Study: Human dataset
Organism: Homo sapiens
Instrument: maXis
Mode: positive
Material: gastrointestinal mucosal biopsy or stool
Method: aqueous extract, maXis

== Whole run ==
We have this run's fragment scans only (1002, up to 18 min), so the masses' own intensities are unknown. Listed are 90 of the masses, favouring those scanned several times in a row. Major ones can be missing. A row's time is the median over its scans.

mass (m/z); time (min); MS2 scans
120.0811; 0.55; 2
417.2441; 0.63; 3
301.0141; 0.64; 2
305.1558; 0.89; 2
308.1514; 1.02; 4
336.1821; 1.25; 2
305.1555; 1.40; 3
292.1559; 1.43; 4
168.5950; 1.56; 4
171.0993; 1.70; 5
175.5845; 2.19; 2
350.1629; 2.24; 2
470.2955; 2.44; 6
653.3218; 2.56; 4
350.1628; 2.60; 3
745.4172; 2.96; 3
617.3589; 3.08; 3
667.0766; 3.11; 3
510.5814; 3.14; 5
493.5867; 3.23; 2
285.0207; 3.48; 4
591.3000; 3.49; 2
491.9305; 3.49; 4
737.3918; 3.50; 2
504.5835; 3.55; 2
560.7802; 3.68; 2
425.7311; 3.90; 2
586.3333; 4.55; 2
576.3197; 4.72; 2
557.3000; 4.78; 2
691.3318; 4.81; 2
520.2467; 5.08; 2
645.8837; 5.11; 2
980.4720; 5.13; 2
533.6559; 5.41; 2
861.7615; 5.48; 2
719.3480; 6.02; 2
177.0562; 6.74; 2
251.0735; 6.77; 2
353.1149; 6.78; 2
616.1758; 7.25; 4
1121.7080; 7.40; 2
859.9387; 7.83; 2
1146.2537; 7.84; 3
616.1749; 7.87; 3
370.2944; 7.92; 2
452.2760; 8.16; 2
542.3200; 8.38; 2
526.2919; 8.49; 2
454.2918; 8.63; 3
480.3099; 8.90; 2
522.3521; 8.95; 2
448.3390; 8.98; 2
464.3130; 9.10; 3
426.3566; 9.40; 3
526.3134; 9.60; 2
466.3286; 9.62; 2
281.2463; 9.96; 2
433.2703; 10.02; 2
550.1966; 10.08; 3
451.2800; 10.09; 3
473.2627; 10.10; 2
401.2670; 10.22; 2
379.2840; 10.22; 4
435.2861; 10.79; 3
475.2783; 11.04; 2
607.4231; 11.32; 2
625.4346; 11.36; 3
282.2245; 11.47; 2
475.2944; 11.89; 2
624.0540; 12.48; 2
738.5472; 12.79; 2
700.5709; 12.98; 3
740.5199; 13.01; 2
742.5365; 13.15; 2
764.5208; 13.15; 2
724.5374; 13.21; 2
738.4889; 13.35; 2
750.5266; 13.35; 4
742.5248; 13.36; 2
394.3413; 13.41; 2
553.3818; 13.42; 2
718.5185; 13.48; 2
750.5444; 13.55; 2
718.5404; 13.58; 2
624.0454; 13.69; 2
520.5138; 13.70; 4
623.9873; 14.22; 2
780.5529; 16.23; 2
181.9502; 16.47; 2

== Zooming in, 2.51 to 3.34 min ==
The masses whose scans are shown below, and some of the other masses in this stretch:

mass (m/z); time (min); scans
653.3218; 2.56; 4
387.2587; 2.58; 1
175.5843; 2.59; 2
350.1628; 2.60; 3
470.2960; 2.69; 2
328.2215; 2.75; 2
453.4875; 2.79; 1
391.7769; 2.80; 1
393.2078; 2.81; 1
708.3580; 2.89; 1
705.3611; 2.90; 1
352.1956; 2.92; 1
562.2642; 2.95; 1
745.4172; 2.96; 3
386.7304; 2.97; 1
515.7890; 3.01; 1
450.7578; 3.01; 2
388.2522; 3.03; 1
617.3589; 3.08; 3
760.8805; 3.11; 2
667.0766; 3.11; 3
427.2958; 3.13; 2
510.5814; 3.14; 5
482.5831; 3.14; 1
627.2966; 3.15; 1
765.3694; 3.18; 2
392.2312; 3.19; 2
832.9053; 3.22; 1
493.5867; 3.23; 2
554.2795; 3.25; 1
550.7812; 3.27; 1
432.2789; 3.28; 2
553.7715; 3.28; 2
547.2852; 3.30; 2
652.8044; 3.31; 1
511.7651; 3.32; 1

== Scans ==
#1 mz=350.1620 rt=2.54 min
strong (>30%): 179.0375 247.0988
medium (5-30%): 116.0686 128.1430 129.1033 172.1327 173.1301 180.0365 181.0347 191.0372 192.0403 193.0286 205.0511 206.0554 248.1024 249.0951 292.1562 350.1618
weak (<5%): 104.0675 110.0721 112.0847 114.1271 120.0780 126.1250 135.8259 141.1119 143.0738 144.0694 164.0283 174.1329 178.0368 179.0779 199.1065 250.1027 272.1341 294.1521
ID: C18H25ClN3O2+; most likely C18H24ClN3O2 as [M+H]+. No structure assigned. Likely class: Quinolines and derivatives.
Peak assignments: 114.1271 C7H16N+ | 116.0686 C5H10NO2+ | 128.1430 C8H18N+ | 172.1327 C9H18NO2+ | 173.1301 C13H17+ | 179.0375 C9H8ClN2+ | 191.0372 C10H8ClN2+ | 205.0511 C11H10ClN2+ | 247.0988 C14H16ClN2+ | 292.1562 C16H23ClN3+ loss of C2H2O2 | 350.1618 C18H25ClN3O2+ precursor
Chance of each structure for C18H24ClN3O2 [M+H]+: CCN(CCCC(C)Nc1ccnc2cc(Cl)ccc12)CC(=O)O (in silico) 0.22 | something else 0.78

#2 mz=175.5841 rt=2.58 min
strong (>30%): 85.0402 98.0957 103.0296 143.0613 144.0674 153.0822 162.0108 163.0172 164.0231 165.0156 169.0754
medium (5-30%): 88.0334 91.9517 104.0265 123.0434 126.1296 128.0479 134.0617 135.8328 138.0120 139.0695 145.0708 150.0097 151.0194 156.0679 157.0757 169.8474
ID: No confident formula. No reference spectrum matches.

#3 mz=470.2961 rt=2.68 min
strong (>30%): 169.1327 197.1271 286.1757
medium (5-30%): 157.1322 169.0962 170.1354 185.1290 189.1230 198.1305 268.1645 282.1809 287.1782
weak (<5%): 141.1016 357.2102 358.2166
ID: C22H40N5O6+; most likely C22H39N5O6 as [M+H]+. No structure assigned. Likely class: Polypeptides.
Peak assignments: 141.1016 C7H13N2O+ | 157.1322 C8H17N2O+ | 169.0962 C8H13N2O2+ | 169.1327 C9H17N2O+ | 185.1290 C9H17N2O2+ | 189.1230 C8H17N2O3+ | 197.1271 C10H17N2O2+ | 268.1645 C13H22N3O3+ | 282.1809 C14H24N3O3+ | 286.1757 C13H24N3O4+
Chance of each structure for C22H39N5O6 [M+H]+: CC(C)CC(N)C(=O)NC(C)C(=O)N1CCCC1C(=O)NC(C(=O)NC(C)C(=O)O)C(C)C (in silico) 0.07 | CCC(C)C(N)C(=O)NC(C)C(=O)N1CCCC1C(=O)NC(C(=O)NC(C)C(=O)O)C(C)C (in silico) 0.06 | CC(C)CC(=O)NC(CCN)C(=O)N1CCCC1C(=O)NC(C(=O)NC(C)C(=O)O)C(C)C (in silico) 0.03 | something else 0.84

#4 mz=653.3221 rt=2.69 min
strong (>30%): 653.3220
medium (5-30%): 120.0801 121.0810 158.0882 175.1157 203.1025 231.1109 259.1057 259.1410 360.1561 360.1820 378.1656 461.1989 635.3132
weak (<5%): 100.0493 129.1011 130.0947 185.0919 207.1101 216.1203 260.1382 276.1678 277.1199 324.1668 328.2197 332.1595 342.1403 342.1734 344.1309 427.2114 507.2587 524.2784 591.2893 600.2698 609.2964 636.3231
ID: Neutral losses: H2O to 635.3132, C5H7NO3 to 524.2784. No confident formula. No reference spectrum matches.

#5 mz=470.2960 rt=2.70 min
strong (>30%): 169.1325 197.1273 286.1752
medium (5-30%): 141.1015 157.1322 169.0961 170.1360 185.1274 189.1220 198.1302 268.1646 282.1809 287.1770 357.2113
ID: C22H40N5O6+; most likely C22H39N5O6 as [M+H]+. No structure assigned. Likely class: Polypeptides.
Peak assignments: 141.1015 C7H13N2O+ | 157.1322 C8H17N2O+ | 169.0961 C8H13N2O2+ | 169.1325 C9H17N2O+ | 185.1274 C9H17N2O2+ | 189.1220 C8H17N2O3+ | 197.1273 C10H17N2O2+ | 268.1646 C13H22N3O3+ | 282.1809 C14H24N3O3+ | 286.1752 C13H24N3O4+ | 357.2113 C16H29N4O5+
Chance of each structure for C22H39N5O6 [M+H]+: CC(C)CC(N)C(=O)NC(C)C(=O)N1CCCC1C(=O)NC(C(=O)NC(C)C(=O)O)C(C)C (in silico) 0.07 | CCC(C)C(N)C(=O)NC(C)C(=O)N1CCCC1C(=O)NC(C(=O)NC(C)C(=O)O)C(C)C (in silico) 0.06 | CC(C)CC(=O)NC(CCN)C(=O)N1CCCC1C(=O)NC(C(=O)NC(C)C(=O)O)C(C)C (in silico) 0.03 | something else 0.84

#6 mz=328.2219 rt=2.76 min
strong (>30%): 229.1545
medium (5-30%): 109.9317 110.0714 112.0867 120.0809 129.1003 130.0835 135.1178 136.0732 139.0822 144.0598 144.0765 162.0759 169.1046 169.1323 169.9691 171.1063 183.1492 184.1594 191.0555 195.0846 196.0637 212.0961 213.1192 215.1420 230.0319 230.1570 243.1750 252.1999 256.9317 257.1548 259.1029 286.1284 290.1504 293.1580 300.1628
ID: Ion formula probably C16H30N3O4+.

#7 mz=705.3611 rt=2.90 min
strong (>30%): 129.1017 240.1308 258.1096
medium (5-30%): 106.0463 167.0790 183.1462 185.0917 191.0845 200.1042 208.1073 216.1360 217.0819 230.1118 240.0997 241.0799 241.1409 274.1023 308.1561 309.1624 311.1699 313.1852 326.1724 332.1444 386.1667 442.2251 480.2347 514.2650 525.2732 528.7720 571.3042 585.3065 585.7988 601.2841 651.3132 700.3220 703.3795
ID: No confident formula. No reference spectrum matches.

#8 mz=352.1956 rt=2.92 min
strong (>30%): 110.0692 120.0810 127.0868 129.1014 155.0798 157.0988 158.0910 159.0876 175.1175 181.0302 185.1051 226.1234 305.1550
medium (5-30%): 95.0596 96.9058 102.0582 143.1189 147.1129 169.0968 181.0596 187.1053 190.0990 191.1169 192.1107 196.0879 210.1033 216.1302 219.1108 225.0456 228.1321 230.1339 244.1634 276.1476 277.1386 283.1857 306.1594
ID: Fragments with one fitting formula: 143.1189 C7H15N2O+. No confident formula. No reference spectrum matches.

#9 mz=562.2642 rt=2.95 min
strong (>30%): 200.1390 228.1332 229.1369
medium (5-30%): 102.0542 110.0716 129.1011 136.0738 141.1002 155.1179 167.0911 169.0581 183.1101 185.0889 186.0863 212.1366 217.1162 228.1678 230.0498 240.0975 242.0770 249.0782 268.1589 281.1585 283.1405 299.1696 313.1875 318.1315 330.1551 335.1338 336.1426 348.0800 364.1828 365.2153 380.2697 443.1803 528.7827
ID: Fragments with one fitting formula: 102.0542 C4H8NO2+. No confident formula. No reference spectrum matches.

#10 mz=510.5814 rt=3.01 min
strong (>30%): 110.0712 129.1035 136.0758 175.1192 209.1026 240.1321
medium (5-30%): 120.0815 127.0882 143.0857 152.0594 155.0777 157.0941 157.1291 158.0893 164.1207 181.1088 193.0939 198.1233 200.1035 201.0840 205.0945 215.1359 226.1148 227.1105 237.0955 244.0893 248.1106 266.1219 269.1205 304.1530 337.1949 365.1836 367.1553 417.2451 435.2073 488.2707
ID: Fragments with one fitting formula: 143.0857 C11H11+. No confident formula. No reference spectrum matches.

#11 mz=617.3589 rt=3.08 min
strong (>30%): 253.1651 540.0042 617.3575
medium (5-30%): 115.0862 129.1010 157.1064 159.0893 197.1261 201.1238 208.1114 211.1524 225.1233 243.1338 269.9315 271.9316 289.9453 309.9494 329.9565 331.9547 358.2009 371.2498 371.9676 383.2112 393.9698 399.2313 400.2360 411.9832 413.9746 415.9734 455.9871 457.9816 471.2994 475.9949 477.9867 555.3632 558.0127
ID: C26H49N8O9+; most likely C26H48N8O9 as [M+H]+. No structure assigned.

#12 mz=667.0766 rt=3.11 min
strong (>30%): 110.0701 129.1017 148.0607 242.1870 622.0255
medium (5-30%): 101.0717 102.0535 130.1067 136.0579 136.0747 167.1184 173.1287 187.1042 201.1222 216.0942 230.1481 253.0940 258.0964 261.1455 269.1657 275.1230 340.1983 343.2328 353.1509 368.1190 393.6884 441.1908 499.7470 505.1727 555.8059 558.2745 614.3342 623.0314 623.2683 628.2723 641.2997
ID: Fragments with one fitting formula: 102.0535 C4H8NO2+, 101.0717 C4H9N2O+. No confident formula. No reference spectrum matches.

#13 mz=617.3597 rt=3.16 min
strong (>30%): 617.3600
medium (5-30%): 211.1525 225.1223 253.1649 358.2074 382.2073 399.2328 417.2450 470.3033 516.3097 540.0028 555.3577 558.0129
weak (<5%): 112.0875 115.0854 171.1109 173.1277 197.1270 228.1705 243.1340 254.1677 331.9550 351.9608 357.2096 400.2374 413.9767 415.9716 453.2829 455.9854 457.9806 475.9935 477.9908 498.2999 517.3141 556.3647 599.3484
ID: Ion formula probably C26H49N8O9+.
Peak assignments: 112.0875 C5H10N3+ | 115.0854 C5H11N2O+ | 173.1277 C8H17N2O2+ | 228.1705 C11H22N3O2+ | 498.2999 C22H40N7O6+ | 516.3097 C22H42N7O7+ | 555.3577 C25H47N8O6+ loss of CH2O3 | 599.3484 C26H47N8O8+ loss of H2O | 617.3600 C26H49N8O9+ precursor

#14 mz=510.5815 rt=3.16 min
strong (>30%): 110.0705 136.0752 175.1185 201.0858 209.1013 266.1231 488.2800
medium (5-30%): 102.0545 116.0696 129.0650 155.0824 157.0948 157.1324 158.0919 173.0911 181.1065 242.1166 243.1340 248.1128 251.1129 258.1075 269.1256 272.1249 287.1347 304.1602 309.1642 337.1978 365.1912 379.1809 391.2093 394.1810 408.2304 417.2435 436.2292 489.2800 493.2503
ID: Fragments with one fitting formula: 116.0696 C5H10NO2+, 102.0545 C4H8NO2+. No confident formula. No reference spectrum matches.

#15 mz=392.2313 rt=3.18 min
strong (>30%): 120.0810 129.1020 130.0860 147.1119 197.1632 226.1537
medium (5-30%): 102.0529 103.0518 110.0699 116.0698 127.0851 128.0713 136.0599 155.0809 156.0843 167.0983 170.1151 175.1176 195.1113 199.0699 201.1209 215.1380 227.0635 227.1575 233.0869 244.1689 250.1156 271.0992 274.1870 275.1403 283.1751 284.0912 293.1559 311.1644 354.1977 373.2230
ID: Fragments with one fitting formula: 116.0698 C5H10NO2+, 102.0529 C4H8NO2+. No confident formula. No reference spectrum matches.

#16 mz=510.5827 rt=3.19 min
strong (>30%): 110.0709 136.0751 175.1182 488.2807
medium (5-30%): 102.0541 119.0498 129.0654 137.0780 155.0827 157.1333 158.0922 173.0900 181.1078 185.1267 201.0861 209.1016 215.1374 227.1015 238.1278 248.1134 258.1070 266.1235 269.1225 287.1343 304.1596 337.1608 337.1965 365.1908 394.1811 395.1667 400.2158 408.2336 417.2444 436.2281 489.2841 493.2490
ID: Fragments with one fitting formula: 102.0541 C4H8NO2+. No confident formula. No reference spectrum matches.

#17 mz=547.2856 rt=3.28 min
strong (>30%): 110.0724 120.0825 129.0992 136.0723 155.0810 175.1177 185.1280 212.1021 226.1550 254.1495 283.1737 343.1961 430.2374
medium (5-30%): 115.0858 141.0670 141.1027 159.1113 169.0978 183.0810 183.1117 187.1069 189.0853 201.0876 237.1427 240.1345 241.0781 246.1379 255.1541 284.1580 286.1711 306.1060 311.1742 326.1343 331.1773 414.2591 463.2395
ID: Ion formula probably C26H39N6O7+. This spectrum alone may not be enough to confirm it.
Peak assignments: 115.0858 C5H11N2O+ | 136.0723 C3H10N3O3+ | 141.0670 C6H9N2O2+ | 141.1027 C7H13N2O+ | 155.0810 C7H11N2O2+ | 159.1113 C7H15N2O2+ | 169.0978 C8H13N2O2+ | 175.1177 C6H15N4O2+ | 183.0810 C13H11O+ | 183.1117 C9H15N2O2+ | 185.1280 C9H17N2O2+ | 187.1069 C8H15N2O3+ | 189.0853 C7H13N2O4+ | 212.1021 C9H14N3O3+ | 226.1550 C11H20N3O2+ | 240.1345 C11H18N3O3+ | 241.0781 C5H13N4O7+ | 254.1495 C12H20N3O3+ | 286.1711 C8H24N5O6+ | 311.1742 C19H23N2O2+

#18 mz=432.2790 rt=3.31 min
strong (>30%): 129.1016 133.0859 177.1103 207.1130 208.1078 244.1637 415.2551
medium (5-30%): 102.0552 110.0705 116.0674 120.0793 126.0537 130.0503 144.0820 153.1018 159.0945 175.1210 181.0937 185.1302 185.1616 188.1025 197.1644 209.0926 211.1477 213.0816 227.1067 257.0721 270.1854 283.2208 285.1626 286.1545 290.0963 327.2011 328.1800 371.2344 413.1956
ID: Ion formula probably C18H42NO10+. A better scan would help confirm this.

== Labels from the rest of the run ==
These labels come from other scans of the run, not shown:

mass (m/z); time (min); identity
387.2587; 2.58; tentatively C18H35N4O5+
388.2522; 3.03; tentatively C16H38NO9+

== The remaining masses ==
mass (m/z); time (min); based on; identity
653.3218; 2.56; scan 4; unassigned
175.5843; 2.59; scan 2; unassigned
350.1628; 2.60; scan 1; probably C18H24ClN3O2 [M+H]+
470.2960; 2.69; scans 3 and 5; probably C22H39N5O6 [M+H]+
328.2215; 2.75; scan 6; tentatively C16H30N3O4+
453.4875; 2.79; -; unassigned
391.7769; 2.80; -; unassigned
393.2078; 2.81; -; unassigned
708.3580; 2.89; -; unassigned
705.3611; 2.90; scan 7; unassigned
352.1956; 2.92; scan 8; unassigned
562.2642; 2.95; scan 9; unassigned
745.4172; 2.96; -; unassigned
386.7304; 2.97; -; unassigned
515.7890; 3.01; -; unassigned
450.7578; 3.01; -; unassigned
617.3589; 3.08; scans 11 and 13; probably C26H48N8O9 [M+H]+
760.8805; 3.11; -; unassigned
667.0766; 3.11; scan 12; unassigned
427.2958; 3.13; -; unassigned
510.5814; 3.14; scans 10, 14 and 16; unassigned
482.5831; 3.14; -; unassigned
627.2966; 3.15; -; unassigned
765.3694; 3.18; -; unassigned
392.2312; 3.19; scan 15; unassigned
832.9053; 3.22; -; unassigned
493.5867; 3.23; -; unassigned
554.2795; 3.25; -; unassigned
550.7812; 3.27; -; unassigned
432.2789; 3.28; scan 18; tentatively C18H42NO10+
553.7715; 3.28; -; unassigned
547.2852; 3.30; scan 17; tentatively C26H39N6O7+
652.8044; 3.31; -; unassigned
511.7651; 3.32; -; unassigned